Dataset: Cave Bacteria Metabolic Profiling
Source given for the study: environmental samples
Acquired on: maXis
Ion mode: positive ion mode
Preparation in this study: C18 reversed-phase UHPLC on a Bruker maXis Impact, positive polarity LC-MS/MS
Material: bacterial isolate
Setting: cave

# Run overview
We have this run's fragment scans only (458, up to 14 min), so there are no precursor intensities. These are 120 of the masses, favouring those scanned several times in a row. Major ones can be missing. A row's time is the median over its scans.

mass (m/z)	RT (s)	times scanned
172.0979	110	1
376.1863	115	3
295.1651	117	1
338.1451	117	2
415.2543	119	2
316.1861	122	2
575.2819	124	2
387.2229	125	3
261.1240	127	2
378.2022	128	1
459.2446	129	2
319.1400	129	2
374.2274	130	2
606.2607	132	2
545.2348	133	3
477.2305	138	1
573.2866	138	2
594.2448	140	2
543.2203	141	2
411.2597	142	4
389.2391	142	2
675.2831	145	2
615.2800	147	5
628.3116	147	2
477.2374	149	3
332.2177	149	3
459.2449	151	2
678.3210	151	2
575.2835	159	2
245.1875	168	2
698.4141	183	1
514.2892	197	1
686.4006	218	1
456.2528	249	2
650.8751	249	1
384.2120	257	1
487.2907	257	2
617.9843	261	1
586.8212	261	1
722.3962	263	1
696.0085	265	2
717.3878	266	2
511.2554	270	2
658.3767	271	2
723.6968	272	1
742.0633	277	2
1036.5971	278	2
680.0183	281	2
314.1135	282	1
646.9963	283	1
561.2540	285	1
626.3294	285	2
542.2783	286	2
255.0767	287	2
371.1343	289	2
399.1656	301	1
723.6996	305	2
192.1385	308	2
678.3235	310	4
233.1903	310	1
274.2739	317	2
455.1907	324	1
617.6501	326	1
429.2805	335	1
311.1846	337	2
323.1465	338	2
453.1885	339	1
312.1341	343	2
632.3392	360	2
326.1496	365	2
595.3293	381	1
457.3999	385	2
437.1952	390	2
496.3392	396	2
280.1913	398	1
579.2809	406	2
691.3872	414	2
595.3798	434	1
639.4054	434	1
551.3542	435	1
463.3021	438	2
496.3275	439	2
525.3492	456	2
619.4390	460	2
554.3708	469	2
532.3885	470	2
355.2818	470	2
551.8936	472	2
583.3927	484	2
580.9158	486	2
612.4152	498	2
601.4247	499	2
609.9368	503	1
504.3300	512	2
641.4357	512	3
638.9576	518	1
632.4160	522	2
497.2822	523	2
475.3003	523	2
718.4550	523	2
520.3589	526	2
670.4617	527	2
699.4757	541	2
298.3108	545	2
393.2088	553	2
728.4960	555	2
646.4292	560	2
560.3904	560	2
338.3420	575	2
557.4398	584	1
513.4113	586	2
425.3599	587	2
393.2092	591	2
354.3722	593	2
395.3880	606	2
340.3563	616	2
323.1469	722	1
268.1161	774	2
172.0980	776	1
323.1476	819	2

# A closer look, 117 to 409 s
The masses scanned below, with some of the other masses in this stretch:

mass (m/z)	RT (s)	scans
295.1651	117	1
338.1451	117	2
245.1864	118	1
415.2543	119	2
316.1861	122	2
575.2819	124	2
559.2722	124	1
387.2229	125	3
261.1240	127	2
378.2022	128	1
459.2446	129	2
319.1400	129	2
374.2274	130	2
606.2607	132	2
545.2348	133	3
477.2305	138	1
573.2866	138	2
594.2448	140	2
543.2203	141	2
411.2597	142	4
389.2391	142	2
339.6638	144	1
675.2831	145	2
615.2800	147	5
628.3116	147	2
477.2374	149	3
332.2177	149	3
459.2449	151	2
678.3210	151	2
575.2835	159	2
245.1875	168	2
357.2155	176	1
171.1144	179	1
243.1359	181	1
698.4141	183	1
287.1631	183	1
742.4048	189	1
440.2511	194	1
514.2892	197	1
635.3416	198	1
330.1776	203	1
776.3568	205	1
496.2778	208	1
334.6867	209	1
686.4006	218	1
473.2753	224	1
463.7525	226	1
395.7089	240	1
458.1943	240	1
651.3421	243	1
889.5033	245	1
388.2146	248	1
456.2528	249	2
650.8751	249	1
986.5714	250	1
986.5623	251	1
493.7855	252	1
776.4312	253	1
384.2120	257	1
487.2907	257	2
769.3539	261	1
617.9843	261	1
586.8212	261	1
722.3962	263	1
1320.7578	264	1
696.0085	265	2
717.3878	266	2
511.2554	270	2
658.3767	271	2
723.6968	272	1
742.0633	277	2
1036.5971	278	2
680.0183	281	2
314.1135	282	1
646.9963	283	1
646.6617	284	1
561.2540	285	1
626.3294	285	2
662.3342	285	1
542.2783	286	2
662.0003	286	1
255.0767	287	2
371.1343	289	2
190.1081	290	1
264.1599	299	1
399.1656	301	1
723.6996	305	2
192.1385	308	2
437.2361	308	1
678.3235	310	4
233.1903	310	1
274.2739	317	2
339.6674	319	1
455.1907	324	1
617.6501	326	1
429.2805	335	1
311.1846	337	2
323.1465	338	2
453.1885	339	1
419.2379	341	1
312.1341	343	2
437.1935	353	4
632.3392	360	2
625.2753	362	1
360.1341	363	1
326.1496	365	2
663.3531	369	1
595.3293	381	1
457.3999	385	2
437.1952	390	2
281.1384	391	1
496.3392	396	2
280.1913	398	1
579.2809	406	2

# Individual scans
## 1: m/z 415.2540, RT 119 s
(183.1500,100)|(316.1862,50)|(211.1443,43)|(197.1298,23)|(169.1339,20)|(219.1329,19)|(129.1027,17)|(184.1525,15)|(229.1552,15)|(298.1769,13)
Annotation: C19H35N4O6+; most likely C19H34N4O6 as [M+H]+. No structure assigned. Class: Polypeptides.
Ranked candidates for C19H34N4O6 [M+H]+:
CC(C)CC(NC(=O)C1CCCN1C(=O)C(N)C(C)C)C(=O)NC(CO)C(=O)O (in silico) 7%
CCC(C)C(NC(=O)C1CCCN1C(=O)C(N)C(C)C)C(=O)NC(CO)C(=O)O (in silico) 5%
something else 88%
Peak assignments:
316.1862 C14H26N3O5+ (loss of C5H9NO)
298.1769 C14H24N3O4+
229.1552 C11H21N2O3+
219.1329 C9H19N2O4+
211.1443 C11H19N2O2+
197.1298 C10H17N2O2+
183.1500 C10H19N2O+
169.1339 C9H17N2O+
129.1027 C6H13N2O+

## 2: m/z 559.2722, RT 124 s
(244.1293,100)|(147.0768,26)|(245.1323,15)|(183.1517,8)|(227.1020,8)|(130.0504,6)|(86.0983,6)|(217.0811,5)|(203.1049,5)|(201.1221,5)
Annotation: C23H39N6O10+; most likely C23H38N6O10 as [M+H]+. No structure assigned.
Peak assignments:
244.1293 C10H18N3O4+
147.0768 C5H11N2O3+
130.0504 C5H8NO3+
86.0983 C5H12N+

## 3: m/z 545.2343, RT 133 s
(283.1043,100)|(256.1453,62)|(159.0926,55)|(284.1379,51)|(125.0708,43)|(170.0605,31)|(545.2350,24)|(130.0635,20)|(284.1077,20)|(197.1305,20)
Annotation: C25H33N6O8+; most likely C25H32N6O8 as [M+H]+. No structure assigned.
Ranked candidates for C25H32N6O8 [M+H]+:
NC(=O)CCC(NC(=O)C(CC(=O)O)NC(=O)C(Cc1c[nH]c2ccccc12)NC(=O)C1CCCN1)C(=O)O (in silico) 21%
something else 79%
Peak assignments:
545.2350 C25H33N6O8+ (precursor)
283.1043 C11H15N4O5+
256.1453 C15H18N3O+
170.0605 C11H8NO+
159.0926 C10H11N2+
130.0635 C9H8N+
125.0708 C6H9N2O+

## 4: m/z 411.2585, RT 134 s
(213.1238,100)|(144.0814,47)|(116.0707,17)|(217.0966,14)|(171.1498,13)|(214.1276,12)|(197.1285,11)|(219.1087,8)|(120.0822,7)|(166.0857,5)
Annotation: C20H35N4O5+; most likely C20H34N4O5 as [M+H]+. No structure assigned. Class: Polypeptides.
Ranked candidates for C20H34N4O5 [M+H]+:
CC(C)C(N)C(=O)NC(C(=O)N1CCCC1C(=O)N1CCCC1C(=O)O)C(C)C 47%
something else 53%
Peak assignments:
219.1087 C7H15N4O4+
217.0966 C12H13N2O2+
213.1238 C10H17N2O3+
197.1285 C10H17N2O2+
171.1498 C9H19N2O+
166.0857 C9H12NO2+
144.0814 C10H10N+
120.0822 C8H10N+
116.0707 C5H10NO2+

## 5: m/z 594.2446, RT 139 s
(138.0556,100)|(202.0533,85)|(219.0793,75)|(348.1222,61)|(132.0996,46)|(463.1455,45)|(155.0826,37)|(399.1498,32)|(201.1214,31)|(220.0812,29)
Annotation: Ion formula probably C23H40N5O11S+. A better scan would help confirm this.
Peak assignments:
463.1455 C17H27N4O9S+
202.0533 C8H12NO3S+
155.0826 C7H11N2O2+
138.0556 C7H8NO2+

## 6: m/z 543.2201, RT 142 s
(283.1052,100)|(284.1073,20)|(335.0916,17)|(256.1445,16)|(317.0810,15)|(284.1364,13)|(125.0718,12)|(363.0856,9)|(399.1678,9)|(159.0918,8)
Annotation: The ion is C28H32N4NaO6+.
Peak assignments:
159.0918 C10H11N2+
125.0718 C6H9N2O+

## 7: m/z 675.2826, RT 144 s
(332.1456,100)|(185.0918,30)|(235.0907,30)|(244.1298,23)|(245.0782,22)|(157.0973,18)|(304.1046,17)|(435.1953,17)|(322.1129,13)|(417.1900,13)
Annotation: C27H43N6O14+; most likely C27H42N6O14 as [M+H]+. No structure assigned. A better scan would help confirm this.
Peak assignments:
244.1298 C10H18N3O4+
235.0907 C8H15N2O6+
185.0918 C8H13N2O3+
157.0973 C7H13N2O2+

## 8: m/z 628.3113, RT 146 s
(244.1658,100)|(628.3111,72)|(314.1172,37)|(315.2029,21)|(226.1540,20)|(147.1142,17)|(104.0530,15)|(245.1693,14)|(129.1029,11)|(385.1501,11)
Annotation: C27H46N7O8S+; most likely C27H45N7O8S as [M+H]+. No structure assigned. Class: Polypeptides.
Ranked candidates for C27H45N7O8S [M+H]+:
CSCCC(NC(=O)C(C)NC(=O)C1CCC(=O)N1)C(=O)NC(C)C(=O)N1CCCC1C(=O)NC(CCCCN)C(=O)O (in silico) 20%
something else 80%
Peak assignments:
628.3111 C27H46N7O8S+ (precursor)
244.1658 C11H22N3O3+
226.1540 C11H20N3O2+
147.1142 C6H15N2O2+
129.1029 C6H13N2O+
104.0530 C4H10NS+

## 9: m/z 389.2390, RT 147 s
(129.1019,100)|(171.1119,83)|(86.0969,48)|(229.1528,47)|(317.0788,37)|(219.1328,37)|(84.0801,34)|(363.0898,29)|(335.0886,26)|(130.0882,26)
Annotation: C17H33N4O6+; most likely C17H32N4O6 as [M+H]+. No structure assigned. A better scan would help confirm this.
Peak assignments:
229.1528 C11H21N2O3+
219.1328 C9H19N2O4+
171.1119 C8H15N2O2+
130.0882 C6H12NO2+
129.1019 C6H13N2O+
86.0969 C5H12N+
84.0801 C5H10N+

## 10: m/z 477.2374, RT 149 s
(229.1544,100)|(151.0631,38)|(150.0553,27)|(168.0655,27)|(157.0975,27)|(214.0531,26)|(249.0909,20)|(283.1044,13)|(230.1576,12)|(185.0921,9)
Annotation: C20H37N4O7S+; most likely C20H36N4O7S as [M+H]+. No structure assigned.
Peak assignments:
229.1544 C11H21N2O3+
214.0531 C9H12NO3S+
185.0921 C8H13N2O3+
168.0655 C8H10NO3+
157.0975 C7H13N2O2+
150.0553 C8H8NO2+

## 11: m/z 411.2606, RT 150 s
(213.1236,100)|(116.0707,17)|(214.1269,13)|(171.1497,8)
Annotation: [M+H]+ of C20H34N4O5; probably CC(C)C(N)C(=O)NC(C(=O)N1CCCC1C(=O)N1CCCC1C(=O)O)C(C)C or a near isomer. Class: Polypeptides.
Peak assignments:
213.1236 C10H17N2O3+
171.1497 C9H19N2O+
116.0707 C5H10NO2+

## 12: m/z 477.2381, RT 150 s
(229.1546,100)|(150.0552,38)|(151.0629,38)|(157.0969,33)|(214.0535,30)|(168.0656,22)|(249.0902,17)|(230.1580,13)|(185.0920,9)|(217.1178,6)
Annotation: C20H37N4O7S+; most likely C20H36N4O7S as [M+H]+. No structure assigned.
Ranked candidates for C20H36N4O7S [M+H]+:
CCC(C)C(NC(=O)C1CCCN1C(=O)C(CCS(C)=O)NC(=O)C(N)C(C)O)C(=O)O (in silico) 8%
CC(C)CC(NC(=O)C1CCCN1C(=O)C(CCS(C)=O)NC(=O)C(N)C(C)O)C(=O)O (in silico) 3%
something else 89%
Peak assignments:
229.1546 C11H21N2O3+
217.1178 C9H17N2O4+
214.0535 C9H12NO3S+
185.0920 C8H13N2O3+
168.0656 C8H10NO3+
157.0969 C7H13N2O2+
150.0552 C8H8NO2+

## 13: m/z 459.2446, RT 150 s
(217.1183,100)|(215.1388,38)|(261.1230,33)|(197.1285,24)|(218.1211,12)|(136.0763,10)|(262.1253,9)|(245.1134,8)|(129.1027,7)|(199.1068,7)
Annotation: C20H35N4O8+; most likely C20H34N4O8 as [M+H]+. No structure assigned. Class: Polypeptides.
Ranked candidates for C20H34N4O8 [M+H]+:
CCC(C)C(NC(=O)C(N)CCC(=O)O)C(=O)N1CCCC1C(=O)NC(C(=O)O)C(C)O (in silico) 9%
CC(C)CC(NC(=O)C(N)CCC(=O)O)C(=O)N1CCCC1C(=O)NC(C(=O)O)C(C)O (in silico) 6%
something else 85%
Peak assignments:
245.1134 C10H17N2O5+
217.1183 C9H17N2O4+
215.1388 C10H19N2O3+
199.1068 C9H15N2O3+
197.1285 C10H17N2O2+
136.0763 C8H10NO+
129.1027 C6H13N2O+

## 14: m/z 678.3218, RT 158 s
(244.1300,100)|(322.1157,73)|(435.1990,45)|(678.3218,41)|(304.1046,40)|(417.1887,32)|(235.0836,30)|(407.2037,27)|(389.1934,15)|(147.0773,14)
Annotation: Ion formula probably C29H44N9O10+.
Peak assignments:
678.3218 C29H44N9O10+ (precursor)
147.0773 C5H11N2O3+

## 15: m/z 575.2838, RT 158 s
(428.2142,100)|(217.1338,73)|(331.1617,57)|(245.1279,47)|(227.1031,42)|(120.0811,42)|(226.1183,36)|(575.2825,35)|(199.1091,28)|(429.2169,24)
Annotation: [M+H]+ of C27H38N6O8; probably NC(=O)CCC(NC(=O)C1CCCN1C(=O)C1CCCN1C(=O)C(N)Cc1ccccc1)C(=O)NC(CO)C(=O)O or a near isomer. Class: Polypeptides.
Peak assignments:
575.2825 C27H39N6O8+ (precursor)
245.1279 C14H17N2O2+
226.1183 C10H16N3O3+
217.1338 C13H17N2O+
199.1091 C9H15N2O3+
120.0811 C8H10N+

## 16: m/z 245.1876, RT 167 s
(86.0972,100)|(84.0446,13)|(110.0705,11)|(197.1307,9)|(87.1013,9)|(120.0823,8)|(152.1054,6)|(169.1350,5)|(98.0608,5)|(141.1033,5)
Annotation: C12H25N2O3+; most likely C12H24N2O3 as [M+H]+. No structure assigned. Class: Carboxylic acids and derivatives.
Ranked candidates for C12H24N2O3 [M+H]+:
Leucylleucine, CC(C)CC(N)C(=O)NC(CC(C)C)C(=O)O 20%
H-Leu-Ile-OH, CCC(C)C(NC(=O)C(N)CC(C)C)C(=O)O 4%
something else 76%
Peak assignments:
197.1307 C10H17N2O2+
169.1350 C9H17N2O+ (loss of C3H8O2)
152.1054 C9H14NO+
141.1033 C7H13N2O+
120.0823 C8H10N+
98.0608 C5H8NO+
86.0972 C5H12N+
84.0446 C4H6NO+

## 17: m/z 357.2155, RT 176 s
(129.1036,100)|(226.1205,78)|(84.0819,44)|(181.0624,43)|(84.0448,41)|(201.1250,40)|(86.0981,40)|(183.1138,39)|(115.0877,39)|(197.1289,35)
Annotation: Ion formula probably C16H29N4O5+.
Peak assignments:
201.1250 C9H17N2O3+
197.1289 C10H17N2O2+
183.1138 C9H15N2O2+
181.0624 C8H9N2O3+
129.1036 C6H13N2O+
115.0877 C5H11N2O+
86.0981 C5H12N+
84.0819 C5H10N+
84.0448 C4H6NO+

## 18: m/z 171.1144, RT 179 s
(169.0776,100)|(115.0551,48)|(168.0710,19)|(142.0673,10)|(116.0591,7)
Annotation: Ion formula probably C8H15N2O2+. Much of the strong signal is not assigned to this ion.

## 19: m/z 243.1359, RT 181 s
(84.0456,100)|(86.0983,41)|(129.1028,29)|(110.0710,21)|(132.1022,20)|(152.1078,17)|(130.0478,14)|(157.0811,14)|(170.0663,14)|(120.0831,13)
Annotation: The ion is C11H19N2O4+. Class: Carboxylic acids and derivatives. A better scan would help confirm this.
Ranked candidates for C11H18N2O4 [M+H]+:
Pyroglutamylleucine, CC(C)CC(NC(=O)C1CCC(=O)N1)C(=O)O 15%
PyroglutamylIsoleucine, CCC(C)C(NC(=O)C1CCC(=O)N1)C(=O)O 3%
something else 82%
Peak assignments:
152.1078 C9H14NO+ (loss of C2H5NO3)
132.1022 C6H14NO2+
129.1028 C6H13N2O+
86.0983 C5H12N+
84.0456 C4H6NO+

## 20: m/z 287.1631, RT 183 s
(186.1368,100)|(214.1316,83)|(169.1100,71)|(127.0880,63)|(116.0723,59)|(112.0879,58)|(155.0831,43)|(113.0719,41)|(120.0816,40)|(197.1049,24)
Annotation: Small ions: 116.0723 C5H10NO2+, 113.0719 C5H9N2O+.

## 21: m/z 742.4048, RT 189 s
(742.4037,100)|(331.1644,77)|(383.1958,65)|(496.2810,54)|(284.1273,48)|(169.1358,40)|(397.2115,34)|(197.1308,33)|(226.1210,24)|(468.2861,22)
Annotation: [M+H]+ of C33H55N7O12; a weak lead is CCC(C)C(NC(=O)C(CCC(=O)O)NC(=O)CNC(=O)C1CCCN1C(=O)C(N)C(C)C)C(=O)NC(C(=O)NC(CCC(=O)O)C(=O)O)C(C)C or something close to it.
Ranked candidates for C33H55N7O12 [M+H]+:
CCC(C)C(NC(=O)C(CCC(=O)O)NC(=O)CNC(=O)C1CCCN1C(=O)C(N)C(C)C)C(=O)NC(C(=O)NC(CCC(=O)O)C(=O)O)C(C)C 29%
something else 71%

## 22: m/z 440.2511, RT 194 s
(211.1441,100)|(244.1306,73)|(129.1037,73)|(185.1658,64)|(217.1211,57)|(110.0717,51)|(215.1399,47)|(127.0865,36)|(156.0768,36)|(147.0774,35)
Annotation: C20H34N5O6+; most likely C20H33N5O6 as [M+H]+. No structure assigned. A better scan would help confirm this.
Ranked candidates for C20H33N5O6 [M+H]+:
CCC(C)C(NC(=O)C1CCCN1C(=O)C1CCCN1C(=O)C(N)CC(N)=O)C(=O)O (in silico) 6%
CC(C)CC(NC(=O)C1CCCN1C(=O)C1CCCN1C(=O)C(N)CC(N)=O)C(=O)O (in silico) 4%
something else 90%
Peak assignments:
215.1399 C10H19N2O3+
211.1441 C11H19N2O2+
185.1658 C10H21N2O+
156.0768 C6H10N3O2+
147.0774 C5H11N2O3+
129.1037 C6H13N2O+
127.0865 C6H11N2O+
110.0717 C5H8N3+

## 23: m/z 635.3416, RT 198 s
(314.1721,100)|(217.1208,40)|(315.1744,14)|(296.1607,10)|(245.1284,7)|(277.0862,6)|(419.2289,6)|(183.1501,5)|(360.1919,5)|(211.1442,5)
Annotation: C30H47N6O9+; most likely C30H46N6O9 as [M+H]+. No structure assigned.
Ranked candidates for C30H46N6O9 [M+H]+:
CC(C)CC(NC(=O)C1CCCN1C(=O)C1CCC(=O)N1)C(=O)N1CCCC1C(=O)N1CCCC1C(=O)NC(C(=O)O)C(C)O (in silico) 10%
CCC(C)C(NC(=O)C1CCCN1C(=O)C1CCC(=O)N1)C(=O)N1CCCC1C(=O)N1CCCC1C(=O)NC(C(=O)O)C(C)O (in silico) 3%
something else 87%
Peak assignments:
296.1607 C14H22N3O4+
245.1284 C14H17N2O2+
211.1442 C11H19N2O2+
183.1501 C10H19N2O+

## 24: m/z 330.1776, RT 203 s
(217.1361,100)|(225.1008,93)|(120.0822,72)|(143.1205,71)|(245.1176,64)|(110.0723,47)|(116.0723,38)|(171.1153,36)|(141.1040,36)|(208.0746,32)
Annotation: Small ions: 141.1040 C7H13N2O+, 116.0723 C5H10NO2+.

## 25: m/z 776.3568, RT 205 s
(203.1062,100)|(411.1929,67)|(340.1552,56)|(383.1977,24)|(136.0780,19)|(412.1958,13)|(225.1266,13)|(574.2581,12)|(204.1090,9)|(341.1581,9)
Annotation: C35H50N7O13+; most likely C35H49N7O13 as [M+H]+. No structure assigned.
Ranked candidates for C35H49N7O13 [M+H]+:
CC(C)CC(NC(=O)C1CCC(=O)N1)C(=O)NC(CC(=O)O)C(=O)NC(C)C(=O)NC(Cc1ccc(O)cc1)C(=O)N1CCCC1C(=O)NC(CO)C(=O)O (in silico) 10%
something else 90%
Peak assignments:
225.1266 C16H17O+

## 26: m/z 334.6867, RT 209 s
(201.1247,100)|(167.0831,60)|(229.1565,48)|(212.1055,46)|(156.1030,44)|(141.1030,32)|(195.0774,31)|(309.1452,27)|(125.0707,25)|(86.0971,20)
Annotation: Small ions: 86.0971 C5H12N+. Often a marker: 86.0971 (leucine or isoleucine immonium); isomers are possible.

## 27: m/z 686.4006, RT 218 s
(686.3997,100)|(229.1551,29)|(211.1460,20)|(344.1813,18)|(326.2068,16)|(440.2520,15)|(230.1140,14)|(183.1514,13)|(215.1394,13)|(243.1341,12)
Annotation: [M+H]+ of C33H51N9O7; a weak lead is CCC(C)C(NC(=O)C1CCCN1C(=O)C(Cc1ccccc1)NC(=O)C1CCCN1C(=O)CNC(=O)C(N)CCCNC(=N)N)C(=O)O or something close to it. A better scan would help confirm this.
Peak assignments:
686.3997 C33H52N9O7+ (precursor)
229.1551 C11H21N2O3+
215.1394 C10H19N2O3+
183.1514 C10H19N2O+

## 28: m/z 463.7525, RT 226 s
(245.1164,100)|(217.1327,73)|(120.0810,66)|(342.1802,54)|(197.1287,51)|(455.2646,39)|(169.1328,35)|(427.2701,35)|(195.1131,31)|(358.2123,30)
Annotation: No annotation.

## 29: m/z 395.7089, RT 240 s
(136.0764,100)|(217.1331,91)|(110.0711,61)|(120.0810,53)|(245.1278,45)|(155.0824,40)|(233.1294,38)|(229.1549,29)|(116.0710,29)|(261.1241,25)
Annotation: Small ions: 116.0710 C5H10NO2+.

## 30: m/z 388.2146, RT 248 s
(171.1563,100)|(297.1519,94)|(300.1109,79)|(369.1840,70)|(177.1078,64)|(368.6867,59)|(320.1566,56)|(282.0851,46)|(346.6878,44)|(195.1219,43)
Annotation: Neutral losses: C3H9NO2 to 297.1519.

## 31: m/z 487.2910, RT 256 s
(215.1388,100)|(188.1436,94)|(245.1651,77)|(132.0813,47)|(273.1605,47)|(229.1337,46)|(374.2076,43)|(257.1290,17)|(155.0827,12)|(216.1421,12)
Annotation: C26H39N4O5+; most likely C26H38N4O5 as [M+H]+. No structure assigned.
Peak assignments:
273.1605 C16H21N2O2+
257.1290 C15H17N2O2+
245.1651 C15H21N2O+
229.1337 C14H17N2O+
215.1388 C10H19N2O3+
188.1436 C13H18N+
155.0827 C7H11N2O2+
132.0813 C9H10N+

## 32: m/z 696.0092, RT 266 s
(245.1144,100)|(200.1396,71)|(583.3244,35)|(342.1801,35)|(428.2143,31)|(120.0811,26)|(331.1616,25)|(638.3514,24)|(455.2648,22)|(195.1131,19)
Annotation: Unassigned.

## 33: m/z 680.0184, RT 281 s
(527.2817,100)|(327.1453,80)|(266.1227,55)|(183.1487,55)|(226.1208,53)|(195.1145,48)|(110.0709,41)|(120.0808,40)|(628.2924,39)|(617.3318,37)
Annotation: No annotation.

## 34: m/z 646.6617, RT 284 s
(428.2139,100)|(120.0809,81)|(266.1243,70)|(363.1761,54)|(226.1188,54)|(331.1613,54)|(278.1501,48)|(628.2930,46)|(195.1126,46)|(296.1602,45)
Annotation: No confident match or formula.

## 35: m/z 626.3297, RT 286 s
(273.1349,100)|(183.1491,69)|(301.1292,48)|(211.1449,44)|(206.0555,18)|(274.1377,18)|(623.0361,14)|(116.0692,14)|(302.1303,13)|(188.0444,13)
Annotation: C31H44N7O7+; most likely C31H43N7O7 as [M+H]+. No structure assigned.
Peak assignments:
211.1449 C11H19N2O2+
206.0555 C9H8N3O3+
183.1491 C10H19N2O+

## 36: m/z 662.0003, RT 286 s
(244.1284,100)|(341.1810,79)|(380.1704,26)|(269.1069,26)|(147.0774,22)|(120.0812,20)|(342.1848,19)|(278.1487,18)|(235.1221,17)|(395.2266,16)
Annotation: No confident match or formula.

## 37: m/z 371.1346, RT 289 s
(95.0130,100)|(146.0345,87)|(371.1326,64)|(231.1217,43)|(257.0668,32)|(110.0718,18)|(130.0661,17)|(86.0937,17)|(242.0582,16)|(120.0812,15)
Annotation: Ranked ion formulas (unconfirmed): C18H19N4O5+ 0.36.

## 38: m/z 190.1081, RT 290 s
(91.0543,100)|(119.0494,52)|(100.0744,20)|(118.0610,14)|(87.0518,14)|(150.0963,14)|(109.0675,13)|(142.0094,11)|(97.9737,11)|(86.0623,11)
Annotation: Ion formula probably C8H16NO4+.
Peak assignments:
119.0494 C8H7O+
100.0744 C5H10NO+ (loss of C3H6O3)
91.0543 C7H7+

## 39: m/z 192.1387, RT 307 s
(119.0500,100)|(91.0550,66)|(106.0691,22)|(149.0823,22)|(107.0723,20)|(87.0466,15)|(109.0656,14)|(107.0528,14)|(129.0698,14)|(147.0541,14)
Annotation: C12H18NO+; most likely C12H17NO as [M+H]+. No structure assigned. Much of the strong signal is not assigned to this ion.

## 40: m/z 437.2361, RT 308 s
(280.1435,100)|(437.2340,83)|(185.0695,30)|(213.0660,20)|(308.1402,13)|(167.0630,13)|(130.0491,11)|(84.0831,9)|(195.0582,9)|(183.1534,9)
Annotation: No confident match or formula.

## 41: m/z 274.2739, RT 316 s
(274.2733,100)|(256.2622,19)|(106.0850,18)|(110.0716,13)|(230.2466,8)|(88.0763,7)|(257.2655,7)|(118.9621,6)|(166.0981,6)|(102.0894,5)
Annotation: Ion formula probably C16H36NO2+.

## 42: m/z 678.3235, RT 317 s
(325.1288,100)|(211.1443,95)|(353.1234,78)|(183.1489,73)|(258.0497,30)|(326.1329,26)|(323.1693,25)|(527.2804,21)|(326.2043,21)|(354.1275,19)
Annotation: Not annotated.

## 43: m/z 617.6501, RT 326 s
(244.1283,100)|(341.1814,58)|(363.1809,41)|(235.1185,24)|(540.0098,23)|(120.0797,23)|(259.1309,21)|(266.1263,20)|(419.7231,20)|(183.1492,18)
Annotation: Unknown.

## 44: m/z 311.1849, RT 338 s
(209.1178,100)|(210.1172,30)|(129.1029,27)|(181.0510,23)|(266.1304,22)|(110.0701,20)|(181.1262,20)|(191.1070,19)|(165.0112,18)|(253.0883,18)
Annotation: Unassigned.

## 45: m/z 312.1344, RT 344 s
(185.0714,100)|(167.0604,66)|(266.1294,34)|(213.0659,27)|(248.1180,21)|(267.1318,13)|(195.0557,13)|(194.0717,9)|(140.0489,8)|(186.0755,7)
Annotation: [M+H]+ of C17H17N3O3; best candidate, uncertain: CC(C)C(NC(=O)c1cc2c(cn1)[nH]c1ccccc12)C(=O)O.
Ranked candidates for C17H17N3O3 [M+H]+:
CC(C)C(NC(=O)c1cc2c(cn1)[nH]c1ccccc12)C(=O)O 57%
CC(C)C(NC(=O)c1nccc2c1[nH]c1ccccc12)C(=O)O (in silico) 5%
something else 38%
Peak assignments:
266.1294 C16H16N3O+ (loss of CH2O2)
248.1180 C16H14N3+ (loss of CH2O2 + H2O)
213.0659 C12H9N2O2+ (loss of C5H9NO)
195.0557 C12H7N2O+
194.0717 C12H8N3+
185.0714 C11H9N2O+
167.0604 C11H7N2+
140.0489 C10H6N+

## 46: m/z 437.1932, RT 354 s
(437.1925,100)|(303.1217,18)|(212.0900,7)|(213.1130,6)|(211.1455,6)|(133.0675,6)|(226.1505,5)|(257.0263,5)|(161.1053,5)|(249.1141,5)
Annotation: No confident match or formula.

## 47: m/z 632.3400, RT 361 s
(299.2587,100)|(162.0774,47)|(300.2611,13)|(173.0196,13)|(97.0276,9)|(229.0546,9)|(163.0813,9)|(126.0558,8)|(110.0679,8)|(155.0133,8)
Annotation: C27H55NO13P+; most likely C27H54NO13P as [M+H]+. No structure assigned.
Peak assignments:
299.2587 C18H35O3+
229.0546 C6H13O9+
173.0196 C3H10O6P+
162.0774 C6H12NO4+
126.0558 C6H8NO2+
97.0276 C5H5O2+

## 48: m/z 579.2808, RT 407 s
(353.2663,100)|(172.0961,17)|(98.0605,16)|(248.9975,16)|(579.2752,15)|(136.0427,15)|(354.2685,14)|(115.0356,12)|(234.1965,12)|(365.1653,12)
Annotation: A weak lead: SQMG 16:0, C25H48O11S, [M+Na]+. A better scan would help confirm this.
Peak assignments:
579.2752 C25H48NaO11S+ (precursor)
365.1653 C16H29O7S+
115.0356 C3H8NaO3+

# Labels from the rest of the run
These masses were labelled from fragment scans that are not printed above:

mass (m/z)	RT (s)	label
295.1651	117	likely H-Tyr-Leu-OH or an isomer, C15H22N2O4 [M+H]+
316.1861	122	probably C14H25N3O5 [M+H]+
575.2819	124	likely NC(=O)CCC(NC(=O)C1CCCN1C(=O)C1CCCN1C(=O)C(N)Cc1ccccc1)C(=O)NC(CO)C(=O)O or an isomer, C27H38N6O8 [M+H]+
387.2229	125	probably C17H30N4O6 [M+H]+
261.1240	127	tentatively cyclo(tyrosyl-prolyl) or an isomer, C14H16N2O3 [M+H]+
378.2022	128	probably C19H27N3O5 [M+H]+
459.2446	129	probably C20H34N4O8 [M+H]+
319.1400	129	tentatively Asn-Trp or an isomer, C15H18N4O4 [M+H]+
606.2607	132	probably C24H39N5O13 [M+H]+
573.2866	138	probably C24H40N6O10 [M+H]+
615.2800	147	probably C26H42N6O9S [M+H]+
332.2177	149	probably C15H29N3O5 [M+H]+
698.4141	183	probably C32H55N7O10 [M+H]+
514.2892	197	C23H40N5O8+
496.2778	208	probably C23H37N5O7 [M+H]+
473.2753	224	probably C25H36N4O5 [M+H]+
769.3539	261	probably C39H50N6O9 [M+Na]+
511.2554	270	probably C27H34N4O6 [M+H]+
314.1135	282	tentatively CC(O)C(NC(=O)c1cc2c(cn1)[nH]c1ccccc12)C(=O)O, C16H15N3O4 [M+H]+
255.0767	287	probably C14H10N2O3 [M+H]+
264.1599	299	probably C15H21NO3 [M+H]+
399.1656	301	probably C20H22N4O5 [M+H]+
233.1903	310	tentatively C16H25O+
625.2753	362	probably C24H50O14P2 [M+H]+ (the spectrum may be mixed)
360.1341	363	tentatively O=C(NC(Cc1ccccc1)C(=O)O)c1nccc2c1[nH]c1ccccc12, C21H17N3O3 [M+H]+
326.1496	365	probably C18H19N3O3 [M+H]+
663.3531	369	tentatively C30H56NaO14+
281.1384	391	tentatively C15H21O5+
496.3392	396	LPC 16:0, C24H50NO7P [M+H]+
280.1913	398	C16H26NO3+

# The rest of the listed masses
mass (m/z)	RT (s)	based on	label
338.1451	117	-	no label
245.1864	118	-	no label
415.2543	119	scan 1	probably C19H34N4O6 [M+H]+
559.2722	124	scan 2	probably C23H38N6O10 [M+H]+
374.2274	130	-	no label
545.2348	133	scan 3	probably C25H32N6O8 [M+H]+
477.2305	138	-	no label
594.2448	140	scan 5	tentatively C23H40N5O11S+
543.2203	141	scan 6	C28H32N4NaO6+
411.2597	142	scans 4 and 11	likely CC(C)C(N)C(=O)NC(C(=O)N1CCCC1C(=O)N1CCCC1C(=O)O)C(C)C or an isomer, C20H34N4O5 [M+H]+
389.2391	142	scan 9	probably C17H32N4O6 [M+H]+
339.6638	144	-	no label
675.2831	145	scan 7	probably C27H42N6O14 [M+H]+
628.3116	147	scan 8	probably C27H45N7O8S [M+H]+
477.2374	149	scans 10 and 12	probably C20H36N4O7S [M+H]+
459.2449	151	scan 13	probably C20H34N4O8 [M+H]+
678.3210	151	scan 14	tentatively C29H44N9O10+
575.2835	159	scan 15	likely NC(=O)CCC(NC(=O)C1CCCN1C(=O)C1CCCN1C(=O)C(N)Cc1ccccc1)C(=O)NC(CO)C(=O)O or an isomer, C27H38N6O8 [M+H]+
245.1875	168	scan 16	probably C12H24N2O3 [M+H]+
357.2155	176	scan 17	tentatively C16H29N4O5+
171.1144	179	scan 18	tentatively C8H15N2O2+ (the spectrum may be mixed)
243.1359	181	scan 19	probably C11H19N2O4+
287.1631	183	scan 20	no label
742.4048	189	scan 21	tentatively CCC(C)C(NC(=O)C(CCC(=O)O)NC(=O)CNC(=O)C1CCCN1C(=O)C(N)C(C)C)C(=O)NC(C(=O)NC(CCC(=O)O)C(=O)O)C(C)C or an isomer, C33H55N7O12 [M+H]+
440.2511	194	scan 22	probably C20H33N5O6 [M+H]+
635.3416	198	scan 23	probably C30H46N6O9 [M+H]+
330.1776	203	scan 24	no label
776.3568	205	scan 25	probably C35H49N7O13 [M+H]+
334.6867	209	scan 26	no label
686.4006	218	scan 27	tentatively CCC(C)C(NC(=O)C1CCCN1C(=O)C(Cc1ccccc1)NC(=O)C1CCCN1C(=O)CNC(=O)C(N)CCCNC(=N)N)C(=O)O or an isomer, C33H51N9O7 [M+H]+
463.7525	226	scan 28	no label
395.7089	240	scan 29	no label
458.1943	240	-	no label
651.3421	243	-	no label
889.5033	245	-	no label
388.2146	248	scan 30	no label
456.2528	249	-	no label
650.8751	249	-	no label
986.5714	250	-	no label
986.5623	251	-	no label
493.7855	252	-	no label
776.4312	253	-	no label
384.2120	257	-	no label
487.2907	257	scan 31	probably C26H38N4O5 [M+H]+
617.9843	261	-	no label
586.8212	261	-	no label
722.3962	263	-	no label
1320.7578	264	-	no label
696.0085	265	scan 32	no label
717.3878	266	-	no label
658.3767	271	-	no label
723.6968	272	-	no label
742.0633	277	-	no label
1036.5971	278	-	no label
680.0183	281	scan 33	no label
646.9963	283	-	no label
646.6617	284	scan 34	no label
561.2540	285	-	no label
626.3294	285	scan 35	probably C31H43N7O7 [M+H]+
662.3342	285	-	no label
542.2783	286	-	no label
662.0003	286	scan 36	no label
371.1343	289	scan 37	no label
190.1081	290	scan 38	tentatively C8H16NO4+
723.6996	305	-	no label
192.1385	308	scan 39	probably C12H17NO [M+H]+ (the spectrum may be mixed)
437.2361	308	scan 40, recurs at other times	no label (perhaps background, or a peak's tail)
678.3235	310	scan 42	no label
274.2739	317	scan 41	tentatively C16H36NO2+
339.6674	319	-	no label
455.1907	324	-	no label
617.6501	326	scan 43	no label
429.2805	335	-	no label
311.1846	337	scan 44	no label
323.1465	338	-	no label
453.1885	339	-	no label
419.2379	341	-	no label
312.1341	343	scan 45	tentatively CC(C)C(NC(=O)c1cc2c(cn1)[nH]c1ccccc12)C(=O)O, C17H17N3O3 [M+H]+
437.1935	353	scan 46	no label
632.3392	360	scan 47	probably C27H54NO13P [M+H]+
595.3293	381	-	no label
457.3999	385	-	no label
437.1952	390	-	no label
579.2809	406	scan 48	tentatively SQMG 16:0, C25H48O11S [M+Na]+